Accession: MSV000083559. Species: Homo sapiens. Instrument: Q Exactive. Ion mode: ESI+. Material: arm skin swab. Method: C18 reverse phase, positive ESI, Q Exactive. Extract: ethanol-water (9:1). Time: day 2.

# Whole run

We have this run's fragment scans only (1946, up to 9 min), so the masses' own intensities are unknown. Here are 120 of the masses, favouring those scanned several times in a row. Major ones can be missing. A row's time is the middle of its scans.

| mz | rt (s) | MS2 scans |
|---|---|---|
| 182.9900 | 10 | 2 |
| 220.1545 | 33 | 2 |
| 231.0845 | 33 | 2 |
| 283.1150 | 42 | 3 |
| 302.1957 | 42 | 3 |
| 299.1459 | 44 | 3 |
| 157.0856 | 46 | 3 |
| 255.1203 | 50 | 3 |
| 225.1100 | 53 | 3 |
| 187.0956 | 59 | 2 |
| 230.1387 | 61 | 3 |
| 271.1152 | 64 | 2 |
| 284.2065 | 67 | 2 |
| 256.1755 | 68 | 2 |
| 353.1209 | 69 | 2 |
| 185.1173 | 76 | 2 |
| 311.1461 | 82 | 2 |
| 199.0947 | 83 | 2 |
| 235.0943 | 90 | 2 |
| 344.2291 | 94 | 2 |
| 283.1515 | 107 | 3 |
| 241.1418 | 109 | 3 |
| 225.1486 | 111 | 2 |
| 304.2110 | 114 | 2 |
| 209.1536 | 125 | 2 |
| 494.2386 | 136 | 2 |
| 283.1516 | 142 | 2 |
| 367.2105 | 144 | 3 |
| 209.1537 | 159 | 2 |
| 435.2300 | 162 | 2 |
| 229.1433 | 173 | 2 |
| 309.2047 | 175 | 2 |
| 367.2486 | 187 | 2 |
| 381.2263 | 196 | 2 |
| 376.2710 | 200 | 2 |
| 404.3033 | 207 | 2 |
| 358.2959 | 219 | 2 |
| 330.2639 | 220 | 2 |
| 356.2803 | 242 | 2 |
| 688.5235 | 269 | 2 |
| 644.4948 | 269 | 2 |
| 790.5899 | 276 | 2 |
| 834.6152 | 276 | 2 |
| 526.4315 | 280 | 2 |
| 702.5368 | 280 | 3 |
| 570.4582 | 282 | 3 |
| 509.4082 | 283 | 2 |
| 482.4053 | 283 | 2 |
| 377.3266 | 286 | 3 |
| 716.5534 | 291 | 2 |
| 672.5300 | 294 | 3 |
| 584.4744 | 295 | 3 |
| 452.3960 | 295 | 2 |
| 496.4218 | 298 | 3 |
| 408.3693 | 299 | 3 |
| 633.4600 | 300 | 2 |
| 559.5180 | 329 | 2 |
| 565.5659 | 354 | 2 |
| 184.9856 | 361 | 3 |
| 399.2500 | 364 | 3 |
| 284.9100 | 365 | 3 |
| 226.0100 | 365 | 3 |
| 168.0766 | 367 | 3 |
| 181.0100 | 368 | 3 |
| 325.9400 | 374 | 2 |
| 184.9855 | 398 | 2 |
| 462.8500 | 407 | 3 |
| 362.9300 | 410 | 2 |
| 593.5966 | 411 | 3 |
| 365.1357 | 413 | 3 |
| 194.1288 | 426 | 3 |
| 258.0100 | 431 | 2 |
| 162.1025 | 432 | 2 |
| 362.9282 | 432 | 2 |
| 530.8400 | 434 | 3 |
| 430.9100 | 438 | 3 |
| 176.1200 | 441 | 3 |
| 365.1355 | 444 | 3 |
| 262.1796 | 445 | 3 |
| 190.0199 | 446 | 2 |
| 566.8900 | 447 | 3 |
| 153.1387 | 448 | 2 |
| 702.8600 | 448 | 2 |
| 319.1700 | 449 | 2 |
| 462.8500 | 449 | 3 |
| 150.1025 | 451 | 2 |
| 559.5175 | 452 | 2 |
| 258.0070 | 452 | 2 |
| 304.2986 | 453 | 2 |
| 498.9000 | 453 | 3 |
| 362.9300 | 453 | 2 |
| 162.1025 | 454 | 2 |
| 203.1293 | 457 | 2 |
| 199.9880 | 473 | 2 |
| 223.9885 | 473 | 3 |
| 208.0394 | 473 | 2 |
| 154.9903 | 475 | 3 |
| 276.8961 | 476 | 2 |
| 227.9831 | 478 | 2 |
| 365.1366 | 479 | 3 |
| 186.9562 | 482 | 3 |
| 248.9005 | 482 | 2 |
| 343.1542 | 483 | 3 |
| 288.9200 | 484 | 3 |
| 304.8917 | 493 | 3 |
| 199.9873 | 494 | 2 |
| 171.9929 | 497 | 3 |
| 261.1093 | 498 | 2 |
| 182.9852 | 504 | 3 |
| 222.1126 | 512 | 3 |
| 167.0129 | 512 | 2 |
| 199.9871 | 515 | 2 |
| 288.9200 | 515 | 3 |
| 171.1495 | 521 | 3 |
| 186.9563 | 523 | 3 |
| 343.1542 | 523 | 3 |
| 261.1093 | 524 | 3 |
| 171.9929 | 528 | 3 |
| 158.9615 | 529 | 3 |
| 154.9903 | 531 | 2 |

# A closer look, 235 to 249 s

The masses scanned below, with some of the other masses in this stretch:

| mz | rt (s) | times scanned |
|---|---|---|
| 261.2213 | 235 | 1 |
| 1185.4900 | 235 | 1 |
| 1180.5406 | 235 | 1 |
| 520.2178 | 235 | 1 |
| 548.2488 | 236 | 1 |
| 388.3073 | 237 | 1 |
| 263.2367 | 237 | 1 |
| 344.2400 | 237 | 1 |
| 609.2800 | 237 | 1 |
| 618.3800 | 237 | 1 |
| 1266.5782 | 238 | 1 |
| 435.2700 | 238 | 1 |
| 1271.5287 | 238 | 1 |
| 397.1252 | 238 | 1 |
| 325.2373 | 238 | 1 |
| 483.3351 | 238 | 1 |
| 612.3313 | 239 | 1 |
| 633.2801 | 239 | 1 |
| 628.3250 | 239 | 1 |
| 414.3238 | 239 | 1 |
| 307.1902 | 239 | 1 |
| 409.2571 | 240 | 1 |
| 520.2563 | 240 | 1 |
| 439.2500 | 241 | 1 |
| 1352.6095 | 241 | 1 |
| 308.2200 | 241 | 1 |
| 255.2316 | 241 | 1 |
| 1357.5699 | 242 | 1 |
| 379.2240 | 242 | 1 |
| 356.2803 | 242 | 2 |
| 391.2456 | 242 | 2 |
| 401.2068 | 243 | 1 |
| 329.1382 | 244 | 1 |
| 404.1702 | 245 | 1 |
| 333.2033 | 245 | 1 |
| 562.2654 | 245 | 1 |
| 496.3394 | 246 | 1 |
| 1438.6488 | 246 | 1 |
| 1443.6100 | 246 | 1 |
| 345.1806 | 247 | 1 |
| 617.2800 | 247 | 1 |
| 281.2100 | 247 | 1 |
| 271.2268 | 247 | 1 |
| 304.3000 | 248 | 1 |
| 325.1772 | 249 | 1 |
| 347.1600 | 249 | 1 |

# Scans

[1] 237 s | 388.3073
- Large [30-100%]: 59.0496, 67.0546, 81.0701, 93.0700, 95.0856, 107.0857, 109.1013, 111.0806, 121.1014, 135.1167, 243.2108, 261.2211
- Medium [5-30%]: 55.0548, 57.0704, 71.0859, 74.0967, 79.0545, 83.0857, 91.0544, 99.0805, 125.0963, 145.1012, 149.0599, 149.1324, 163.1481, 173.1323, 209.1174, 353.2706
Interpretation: Ion formula C21H42NO5+; adduct and structure open.
Peak formulas, by exact mass: 353.2706: C21H37O4+ (loss of H2O + NH3) | 261.2211: C18H29O+ | 243.2108: C18H27+ | 209.1174: C12H17O3+ | 173.1323: C13H17+ | 163.1481: C12H19+ | 149.1324: C11H17+ | 149.0599: C9H9O2+ | 145.1012: C11H13+ | 135.1167: C10H15+ | 125.0963: C8H13O+ | 121.1014: C9H13+ | 111.0806: C7H11O+ | 109.1013: C8H13+ | 107.0857: C8H11+ | 99.0805: C6H11O+ | 95.0856: C7H11+ | 93.0700: C7H9+ | 91.0544: C7H7+ | 83.0857: C6H11+ | 81.0701: C6H9+ | 79.0545: C6H7+ | 71.0859: C5H11+ | 67.0546: C5H7+ | 59.0496: C3H7O+ | 57.0704: C4H9+ | 55.0548: C4H7+

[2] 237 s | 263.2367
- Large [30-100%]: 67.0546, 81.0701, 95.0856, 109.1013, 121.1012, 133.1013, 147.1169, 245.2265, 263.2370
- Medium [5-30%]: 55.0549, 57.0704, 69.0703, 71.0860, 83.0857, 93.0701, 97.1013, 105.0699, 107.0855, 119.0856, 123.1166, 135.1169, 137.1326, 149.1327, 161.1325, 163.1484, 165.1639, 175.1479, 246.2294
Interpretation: Ion formula C18H31O+; adduct and structure open.
Peak formulas, by exact mass: 263.2370: precursor | 245.2265: C18H29+ (loss of H2O) | 175.1479: C13H19+ (loss of C5H12O) | 165.1639: C12H21+ (loss of C6H10O) | 163.1484: C12H19+ | 161.1325: C12H17+ | 149.1327: C11H17+ | 147.1169: C11H15+ | 137.1326: C10H17+ | 135.1169: C10H15+ | 133.1013: C10H13+ | 123.1166: C9H15+ | 121.1012: C9H13+ | 119.0856: C9H11+ | 109.1013: C8H13+ | 107.0855: C8H11+ | 105.0699: C8H9+ | 97.1013: C7H13+ | 95.0856: C7H11+ | 93.0701: C7H9+ | 83.0857: C6H11+ | 81.0701: C6H9+ | 71.0860: C5H11+ | 69.0703: C5H9+ | 67.0546: C5H7+ | 57.0704: C4H9+ | 55.0549: C4H7+

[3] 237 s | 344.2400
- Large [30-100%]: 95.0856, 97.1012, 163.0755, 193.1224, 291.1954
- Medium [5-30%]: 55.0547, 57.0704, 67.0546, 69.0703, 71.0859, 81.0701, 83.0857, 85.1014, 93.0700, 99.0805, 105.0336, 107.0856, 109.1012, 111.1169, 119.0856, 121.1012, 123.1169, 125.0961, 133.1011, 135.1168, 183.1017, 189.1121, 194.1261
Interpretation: Low-mass fragments fit 135.1168 C10H15+, 133.1011 C10H13+, 123.1169 C9H15+, 121.1012 C9H13+, 119.0856 C9H11+, 111.1169 C8H15+, 109.1012 C8H13+, 107.0856 C8H11+, 97.1012 C7H13+, 95.0856 C7H11+, 93.0700 C7H9+, 85.1014 C6H13+, 83.0857 C6H11+, 81.0701 C6H9+, 71.0859 C5H11+, 69.0703 C5H9+, 67.0546 C5H7+, 57.0704 C4H9+, 55.0547 C4H7+.

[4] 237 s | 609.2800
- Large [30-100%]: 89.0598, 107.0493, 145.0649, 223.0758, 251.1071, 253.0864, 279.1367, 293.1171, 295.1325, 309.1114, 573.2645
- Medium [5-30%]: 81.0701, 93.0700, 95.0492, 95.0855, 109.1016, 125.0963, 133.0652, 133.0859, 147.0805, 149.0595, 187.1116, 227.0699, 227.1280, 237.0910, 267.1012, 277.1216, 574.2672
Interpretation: Likely formula C38H40O7 ([M+H]+, ion C38H41O7+).
Peak formulas, by exact mass: 573.2645: C38H37O5+ (loss of 2 H2O) | 309.1114: C19H17O4+ | 295.1325: C19H19O3+ | 293.1171: C19H17O3+ | 279.1367: C19H19O2+ | 277.1216: C19H17O2+ | 267.1012: C17H15O3+ | 253.0864: C16H13O3+ | 251.1071: C17H15O2+ | 237.0910: C16H13O2+ | 227.1280: C12H19O4+ | 227.0699: C14H11O3+ | 223.0758: C15H11O2+ | 187.1116: C13H15O+ | 149.0595: C9H9O2+ | 147.0805: C10H11O+ | 145.0649: C10H9O+ | 133.0652: C9H9O+ | 125.0963: C8H13O+ | 109.1016: C8H13+ | 107.0493: C7H7O+ | 95.0855: C7H11+ | 95.0492: C6H7O+ | 93.0700: C7H9+ | 81.0701: C6H9+

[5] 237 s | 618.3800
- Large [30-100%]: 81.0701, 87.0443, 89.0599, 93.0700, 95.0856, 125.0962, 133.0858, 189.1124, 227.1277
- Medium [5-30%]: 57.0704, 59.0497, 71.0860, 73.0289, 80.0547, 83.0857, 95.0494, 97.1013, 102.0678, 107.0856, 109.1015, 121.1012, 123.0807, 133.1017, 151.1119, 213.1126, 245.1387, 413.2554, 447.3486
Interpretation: Tentative composition C31H56NO11+.
Peak formulas, by exact mass: 447.3486: C28H47O4+ | 413.2554: C22H37O7+ | 245.1387: C12H21O5+ | 227.1277: C12H19O4+ | 213.1126: C11H17O4+ | 189.1124: C9H17O4+ | 151.1119: C10H15O+ | 133.1017: C10H13+ | 133.0858: C6H13O3+ | 125.0962: C8H13O+ | 123.0807: C8H11O+ | 121.1012: C9H13+ | 109.1015: C8H13+ | 107.0856: C8H11+ | 97.1013: C7H13+ | 95.0856: C7H11+ | 95.0494: C6H7O+ | 93.0700: C7H9+ | 89.0599: C4H9O2+ | 87.0443: C4H7O2+ | 83.0857: C6H11+ | 81.0701: C6H9+ | 73.0289: C3H5O2+ | 71.0860: C5H11+ | 59.0497: C3H7O+ | 57.0704: C4H9+

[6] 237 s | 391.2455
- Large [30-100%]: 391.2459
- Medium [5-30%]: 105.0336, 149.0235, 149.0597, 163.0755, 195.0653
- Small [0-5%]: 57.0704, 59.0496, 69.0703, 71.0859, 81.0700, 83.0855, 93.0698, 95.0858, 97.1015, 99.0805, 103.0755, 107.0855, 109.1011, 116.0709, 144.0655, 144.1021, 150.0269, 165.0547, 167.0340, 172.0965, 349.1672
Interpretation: Likely formula C21H36O5 ([M+Na]+, ion C21H36NaO5+). This scan alone may not settle the call.
Peak formulas, by exact mass: 391.2459: precursor | 195.0653: C10H11O4+ | 167.0340: C8H7O4+ | 165.0547: C9H9O3+ | 163.0755: C10H11O2+ | 149.0597: C9H9O2+ | 149.0235: C8H5O3+ | 105.0336: C7H5O+ | 71.0859: C5H11+ | 57.0704: C4H9+

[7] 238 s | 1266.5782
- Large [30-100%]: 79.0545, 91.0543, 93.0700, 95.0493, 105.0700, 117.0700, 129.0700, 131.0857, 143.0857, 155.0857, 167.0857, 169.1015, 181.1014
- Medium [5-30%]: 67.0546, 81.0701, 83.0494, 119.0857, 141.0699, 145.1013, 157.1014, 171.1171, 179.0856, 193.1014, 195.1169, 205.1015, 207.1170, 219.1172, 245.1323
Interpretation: Low-mass fragments fit 171.1171 C13H15+, 169.1015 C13H13+, 157.1014 C12H13+, 155.0857 C12H11+, 145.1013 C11H13+, 143.0857 C11H11+, 141.0699 C11H9+, 131.0857 C10H11+, 129.0700 C10H9+, 119.0857 C9H11+, 117.0700 C9H9+, 105.0700 C8H9+, 93.0700 C7H9+, 91.0543 C7H7+, 83.0494 C5H7O+, 81.0701 C6H9+, 79.0545 C6H7+, 67.0546 C5H7+. Commonly read as 91.0543 (benzyl or tropylium), though other structures fit.

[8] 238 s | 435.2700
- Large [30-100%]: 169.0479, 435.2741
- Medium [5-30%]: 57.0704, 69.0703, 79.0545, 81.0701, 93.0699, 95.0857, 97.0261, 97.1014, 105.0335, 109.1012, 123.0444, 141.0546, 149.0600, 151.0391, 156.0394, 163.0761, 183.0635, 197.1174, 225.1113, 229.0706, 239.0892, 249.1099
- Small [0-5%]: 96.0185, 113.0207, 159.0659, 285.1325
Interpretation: Low-mass fragments fit 123.0444 C7H7O2+, 109.1012 C8H13+, 97.1014 C7H13+, 96.0185 C3H2N3O+, 95.0857 C7H11+, 93.0699 C7H9+, 81.0701 C6H9+, 79.0545 C6H7+, 69.0703 C5H9+, 57.0704 C4H9+.

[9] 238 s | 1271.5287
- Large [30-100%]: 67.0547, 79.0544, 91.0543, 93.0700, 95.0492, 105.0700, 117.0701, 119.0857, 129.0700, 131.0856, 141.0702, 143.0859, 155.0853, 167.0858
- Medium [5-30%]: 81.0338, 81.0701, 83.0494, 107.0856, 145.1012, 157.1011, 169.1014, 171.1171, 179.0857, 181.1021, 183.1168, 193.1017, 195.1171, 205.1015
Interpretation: Low-mass fragments fit 171.1171 C13H15+, 169.1014 C13H13+, 157.1011 C12H13+, 155.0853 C12H11+, 145.1012 C11H13+, 143.0859 C11H11+, 141.0702 C11H9+, 131.0856 C10H11+, 129.0700 C10H9+, 119.0857 C9H11+, 117.0701 C9H9+, 107.0856 C8H11+, 105.0700 C8H9+, 93.0700 C7H9+, 91.0543 C7H7+, 83.0494 C5H7O+, 81.0701 C6H9+, 81.0338 C5H5O+, 79.0544 C6H7+, 67.0547 C5H7+. Commonly read as 91.0543 (benzyl or tropylium), though other structures fit.

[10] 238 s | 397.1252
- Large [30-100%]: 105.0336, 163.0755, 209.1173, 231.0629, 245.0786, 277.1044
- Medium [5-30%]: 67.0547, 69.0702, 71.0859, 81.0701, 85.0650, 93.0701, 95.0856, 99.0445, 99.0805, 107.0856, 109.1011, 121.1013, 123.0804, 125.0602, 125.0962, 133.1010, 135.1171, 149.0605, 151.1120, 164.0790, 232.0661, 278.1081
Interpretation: Tentative composition C20H22NaO7+. This scan alone may not settle the call.
Peak formulas, by exact mass: 277.1044: C13H18NaO5+ | 245.0786: C12H14NaO4+ | 231.0629: C11H12NaO4+ | 209.1173: C12H17O3+ | 163.0755: C10H11O2+ | 151.1120: C10H15O+ | 149.0605: C9H9O2+ | 135.1171: C10H15+ | 133.1010: C10H13+ | 125.0962: C8H13O+ | 125.0602: C7H9O2+ | 123.0804: C8H11O+ | 121.1013: C9H13+ | 109.1011: C8H13+ | 107.0856: C8H11+ | 105.0336: C7H5O+ | 99.0805: C6H11O+ | 99.0445: C5H7O2+ | 95.0856: C7H11+ | 93.0701: C7H9+ | 85.0650: C5H9O+ | 81.0701: C6H9+ | 71.0859: C5H11+ | 69.0702: C5H9+ | 67.0547: C5H7+

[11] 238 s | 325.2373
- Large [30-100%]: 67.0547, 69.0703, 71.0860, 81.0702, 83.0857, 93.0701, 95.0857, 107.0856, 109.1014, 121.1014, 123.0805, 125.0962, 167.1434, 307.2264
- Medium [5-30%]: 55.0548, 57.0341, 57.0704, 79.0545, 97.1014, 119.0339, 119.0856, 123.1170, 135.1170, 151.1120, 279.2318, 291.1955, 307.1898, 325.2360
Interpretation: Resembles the [M+H-H2O]+ spectrum of MG 16:1 (m/z 311.2581); the precursor differs by +O -H2. (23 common, 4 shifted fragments) That gives C19H33O4+. The link is tentative.
Peak formulas, by exact mass: 325.2360: precursor | 151.1120: C10H15O+ | 135.1170: C10H15+ | 125.0962: C8H13O+ | 123.1170: C9H15+ | 123.0805: C8H11O+ | 121.1014: C9H13+ | 109.1014: C8H13+ | 107.0856: C8H11+ | 97.1014: C7H13+ | 95.0857: C7H11+ | 93.0701: C7H9+ | 83.0857: C6H11+ | 81.0702: C6H9+ | 79.0545: C6H7+ | 71.0860: C5H11+ | 69.0703: C5H9+ | 67.0547: C5H7+ | 57.0704: C4H9+ | 57.0341: C3H5O+ | 55.0548: C4H7+

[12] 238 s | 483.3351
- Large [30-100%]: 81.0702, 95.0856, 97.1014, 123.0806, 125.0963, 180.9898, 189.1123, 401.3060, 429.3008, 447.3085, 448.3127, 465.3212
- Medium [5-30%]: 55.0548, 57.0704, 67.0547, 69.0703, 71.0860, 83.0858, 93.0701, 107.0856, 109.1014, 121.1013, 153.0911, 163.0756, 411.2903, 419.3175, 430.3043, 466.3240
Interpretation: Neutral losses: CH2O2 + H2O to 419.3175. Low-mass fragments fit 121.1013 C9H13+, 109.1014 C8H13+, 107.0856 C8H11+, 97.1014 C7H13+, 95.0856 C7H11+, 93.0701 C7H9+, 83.0858 C6H11+, 81.0702 C6H9+, 71.0860 C5H11+, 69.0703 C5H9+, 67.0547 C5H7+, 57.0704 C4H9+, 55.0548 C4H7+.

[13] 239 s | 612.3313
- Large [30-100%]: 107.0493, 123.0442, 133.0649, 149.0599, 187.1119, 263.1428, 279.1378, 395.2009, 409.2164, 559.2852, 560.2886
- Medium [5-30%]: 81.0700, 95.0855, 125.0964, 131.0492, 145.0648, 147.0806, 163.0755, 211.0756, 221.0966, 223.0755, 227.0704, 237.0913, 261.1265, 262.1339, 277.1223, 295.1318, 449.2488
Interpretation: Likely formula C38H42O6 ([M+NH4]+, ion C38H46NO6+).
Peak formulas, by exact mass: 559.2852: C38H39O4+ (loss of 2 H2O + NH3) | 449.2488: C32H33O2+ | 409.2164: C29H29O2+ | 395.2009: C28H27O2+ | 295.1318: C19H19O3+ | 279.1378: C19H19O2+ | 277.1223: C19H17O2+ | 263.1428: C19H19O+ | 262.1339: C19H18O+• | 261.1265: C19H17O+ | 237.0913: C16H13O2+ | 227.0704: C14H11O3+ | 223.0755: C15H11O2+ | 221.0966: C16H13O+ | 211.0756: C14H11O2+ | 187.1119: C13H15O+ | 163.0755: C10H11O2+ | 149.0599: C9H9O2+ | 147.0806: C10H11O+ | 145.0648: C10H9O+ | 133.0649: C9H9O+ | 131.0492: C9H7O+ | 125.0964: C8H13O+ | 123.0442: C7H7O2+ | 107.0493: C7H7O+ | 95.0855: C7H11+ | 81.0700: C6H9+

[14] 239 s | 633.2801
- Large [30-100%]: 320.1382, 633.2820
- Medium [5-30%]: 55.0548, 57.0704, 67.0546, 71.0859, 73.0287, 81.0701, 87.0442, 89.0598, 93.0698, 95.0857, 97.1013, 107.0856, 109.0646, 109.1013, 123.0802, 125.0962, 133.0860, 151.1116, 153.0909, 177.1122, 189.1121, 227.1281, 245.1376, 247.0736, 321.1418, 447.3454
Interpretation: Tentative composition C38H42NaO7+. This ion alone may not settle the call.
Peak formulas, by exact mass: 633.2820: precursor | 320.1382: C19H21NaO3+• | 247.0736: C15H12NaO2+ | 227.1281: C12H19O4+ | 189.1121: C9H17O4+ | 153.0909: C9H13O2+ | 151.1116: C10H15O+ | 125.0962: C8H13O+ | 123.0802: C8H11O+ | 109.1013: C8H13+ | 109.0646: C7H9O+ | 107.0856: C8H11+ | 97.1013: C7H13+ | 95.0857: C7H11+ | 93.0698: C7H9+ | 87.0442: C4H7O2+ | 81.0701: C6H9+ | 73.0287: C3H5O2+ | 71.0859: C5H11+ | 67.0546: C5H7+ | 57.0704: C4H9+ | 55.0548: C4H7+

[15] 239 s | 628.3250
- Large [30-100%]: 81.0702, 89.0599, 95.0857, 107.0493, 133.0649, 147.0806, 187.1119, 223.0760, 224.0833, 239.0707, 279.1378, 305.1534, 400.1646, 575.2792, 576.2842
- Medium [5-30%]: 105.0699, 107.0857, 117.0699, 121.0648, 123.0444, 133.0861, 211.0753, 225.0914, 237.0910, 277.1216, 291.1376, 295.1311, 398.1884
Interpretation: Likely formula C38H42O7 ([M+NH4]+, ion C38H46NO7+). This scan alone may not settle the call.
Peak formulas, by exact mass: 575.2792: C38H39O5+ (loss of 2 H2O + NH3) | 398.1884: C27H26O3+• | 305.1534: C21H21O2+ | 291.1376: C20H19O2+ | 279.1378: C19H19O2+ | 277.1216: C19H17O2+ | 239.0707: C15H11O3+ | 237.0910: C16H13O2+ | 225.0914: C15H13O2+ | 224.0833: C15H12O2+• | 223.0760: C15H11O2+ | 211.0753: C14H11O2+ | 187.1119: C13H15O+ | 147.0806: C10H11O+ | 133.0649: C9H9O+ | 123.0444: C7H7O2+ | 121.0648: C8H9O+ | 117.0699: C9H9+ | 107.0857: C8H11+ | 107.0493: C7H7O+ | 105.0699: C8H9+ | 95.0857: C7H11+ | 81.0702: C6H9+

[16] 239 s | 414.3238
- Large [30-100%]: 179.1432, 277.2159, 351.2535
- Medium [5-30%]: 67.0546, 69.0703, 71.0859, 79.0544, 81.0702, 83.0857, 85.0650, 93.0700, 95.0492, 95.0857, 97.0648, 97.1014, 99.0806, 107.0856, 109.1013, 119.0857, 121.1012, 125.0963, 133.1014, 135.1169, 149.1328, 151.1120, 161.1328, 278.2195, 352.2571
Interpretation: Likely formula C23H40O5 ([M+NH4]+, ion C23H44NO5+).
Peak formulas, by exact mass: 351.2535: C21H35O4+ | 179.1432: C12H19O+ | 161.1328: C12H17+ | 151.1120: C10H15O+ | 149.1328: C11H17+ | 135.1169: C10H15+ | 133.1014: C10H13+ | 125.0963: C8H13O+ | 121.1012: C9H13+ | 119.0857: C9H11+ | 109.1013: C8H13+ | 107.0856: C8H11+ | 99.0806: C6H11O+ | 97.1014: C7H13+ | 97.0648: C6H9O+ | 95.0857: C7H11+ | 95.0492: C6H7O+ | 93.0700: C7H9+ | 85.0650: C5H9O+ | 83.0857: C6H11+ | 81.0702: C6H9+ | 79.0544: C6H7+ | 71.0859: C5H11+ | 69.0703: C5H9+ | 67.0546: C5H7+

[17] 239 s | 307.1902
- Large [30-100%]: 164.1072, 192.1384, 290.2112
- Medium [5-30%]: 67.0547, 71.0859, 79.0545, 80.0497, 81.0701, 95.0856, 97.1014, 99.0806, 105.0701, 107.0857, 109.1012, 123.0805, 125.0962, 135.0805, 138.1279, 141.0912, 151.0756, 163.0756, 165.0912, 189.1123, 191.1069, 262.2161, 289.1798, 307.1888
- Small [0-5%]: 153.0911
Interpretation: Ion formula C18H27O4+; adduct and structure open. This scan alone may not settle the call. Much of the strong signal is not assigned to this ion.

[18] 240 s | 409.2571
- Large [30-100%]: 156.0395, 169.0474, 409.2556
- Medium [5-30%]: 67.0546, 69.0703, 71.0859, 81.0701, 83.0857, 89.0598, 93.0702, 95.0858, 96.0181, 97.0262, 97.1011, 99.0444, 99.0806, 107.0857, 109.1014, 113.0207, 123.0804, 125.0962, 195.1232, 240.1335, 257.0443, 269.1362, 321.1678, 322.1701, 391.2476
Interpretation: Ranked ion formulas (unconfirmed): C21H38NaO6+, score 0.25. Neutral losses: H2O to 391.2476. Low-mass fragments fit 109.1014 C8H13+, 107.0857 C8H11+, 99.0444 C5H7O2+, 97.1011 C7H13+, 95.0858 C7H11+, 93.0702 C7H9+, 89.0598 C4H9O2+, 83.0857 C6H11+, 81.0701 C6H9+, 71.0859 C5H11+, 69.0703 C5H9+, 67.0546 C5H7+. Commonly read as 89.0598 (polyethylene glycol unit), though other structures fit.

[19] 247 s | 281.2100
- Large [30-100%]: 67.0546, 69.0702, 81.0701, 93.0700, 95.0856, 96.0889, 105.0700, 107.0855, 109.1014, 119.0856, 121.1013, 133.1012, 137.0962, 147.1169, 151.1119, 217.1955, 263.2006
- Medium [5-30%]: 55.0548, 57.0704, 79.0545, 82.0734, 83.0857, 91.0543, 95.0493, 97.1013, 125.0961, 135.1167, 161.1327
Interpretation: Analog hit: FA 18:3;O | [M+H]+ | delta -14.0157 | -CH2. (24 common, 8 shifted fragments) So [M+H]+ of C17H28O3. Suggests one CH2 fewer (demethylated form or lower homolog). The link is tentative.
Peak formulas, by exact mass: 263.2006: C17H27O2+ (loss of H2O) | 161.1327: C12H17+ | 151.1119: C10H15O+ | 147.1169: C11H15+ | 137.0962: C9H13O+ | 135.1167: C10H15+ | 133.1012: C10H13+ | 125.0961: C8H13O+ | 121.1013: C9H13+ | 119.0856: C9H11+ | 109.1014: C8H13+ | 107.0855: C8H11+ | 105.0700: C8H9+ | 97.1013: C7H13+ | 95.0856: C7H11+ | 95.0493: C6H7O+ | 93.0700: C7H9+ | 91.0543: C7H7+ | 83.0857: C6H11+ | 81.0701: C6H9+ | 79.0545: C6H7+ | 69.0702: C5H9+ | 67.0546: C5H7+ | 57.0704: C4H9+ | 55.0548: C4H7+

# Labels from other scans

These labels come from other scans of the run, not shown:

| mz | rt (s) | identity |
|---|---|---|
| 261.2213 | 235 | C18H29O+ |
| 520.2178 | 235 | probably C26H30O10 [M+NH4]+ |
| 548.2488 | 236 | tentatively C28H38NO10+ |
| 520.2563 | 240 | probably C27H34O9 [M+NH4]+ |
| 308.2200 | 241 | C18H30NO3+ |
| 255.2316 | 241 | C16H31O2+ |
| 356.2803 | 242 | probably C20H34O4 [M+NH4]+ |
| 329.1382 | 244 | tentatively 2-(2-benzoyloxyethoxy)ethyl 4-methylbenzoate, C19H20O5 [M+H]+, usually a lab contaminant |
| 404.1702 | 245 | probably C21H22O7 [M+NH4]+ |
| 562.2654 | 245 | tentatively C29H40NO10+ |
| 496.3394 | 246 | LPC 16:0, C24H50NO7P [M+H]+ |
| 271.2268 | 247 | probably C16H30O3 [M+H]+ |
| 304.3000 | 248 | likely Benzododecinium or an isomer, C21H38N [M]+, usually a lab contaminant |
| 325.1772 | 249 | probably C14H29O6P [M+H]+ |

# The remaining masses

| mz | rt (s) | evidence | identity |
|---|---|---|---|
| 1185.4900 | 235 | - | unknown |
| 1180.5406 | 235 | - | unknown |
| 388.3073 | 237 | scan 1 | C21H42NO5+ |
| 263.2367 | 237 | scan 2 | C18H31O+ |
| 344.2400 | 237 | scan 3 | unknown |
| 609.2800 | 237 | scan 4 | probably C38H40O7 [M+H]+ |
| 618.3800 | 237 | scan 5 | tentatively C31H56NO11+ |
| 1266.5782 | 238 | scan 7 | unknown |
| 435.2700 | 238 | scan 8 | unknown |
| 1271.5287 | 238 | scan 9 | unknown |
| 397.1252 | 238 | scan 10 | tentatively C20H22NaO7+ |
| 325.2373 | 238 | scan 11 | C19H33O4+ |
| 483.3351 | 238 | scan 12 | unknown |
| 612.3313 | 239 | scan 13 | probably C38H42O6 [M+NH4]+ |
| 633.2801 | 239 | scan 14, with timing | probably [M+Na]+ of the molecule that gives 628.3250 (C38H42O7) |
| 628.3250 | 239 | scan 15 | probably C38H42O7 [M+NH4]+ |
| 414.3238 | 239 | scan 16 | probably C23H40O5 [M+NH4]+ |
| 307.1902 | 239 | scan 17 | probably C18H27O4+ (the spectrum may be mixed) |
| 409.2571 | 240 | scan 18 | unknown |
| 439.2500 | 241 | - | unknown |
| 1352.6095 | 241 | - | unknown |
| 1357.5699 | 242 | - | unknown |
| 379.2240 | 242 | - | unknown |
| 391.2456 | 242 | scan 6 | probably C21H36O5 [M+Na]+ |
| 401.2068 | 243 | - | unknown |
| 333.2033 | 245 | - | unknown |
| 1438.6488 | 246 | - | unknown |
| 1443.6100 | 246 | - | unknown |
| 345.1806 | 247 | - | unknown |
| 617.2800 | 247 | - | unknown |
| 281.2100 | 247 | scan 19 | probably C17H28O3 [M+H]+ |
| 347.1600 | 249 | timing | probably [M+Na]+ of the molecule that gives 325.1772 (C14H29O6P) |

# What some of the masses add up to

- At 239 s, 2 masses probably come from one molecule, C38H42O7: 628.3250 [M+NH4]+ and 633.2801 [M+Na]+.
- At 249 s, 2 masses probably come from one molecule, C14H29O6P: 325.1772 [M+H]+ and 347.1600 [M+Na]+.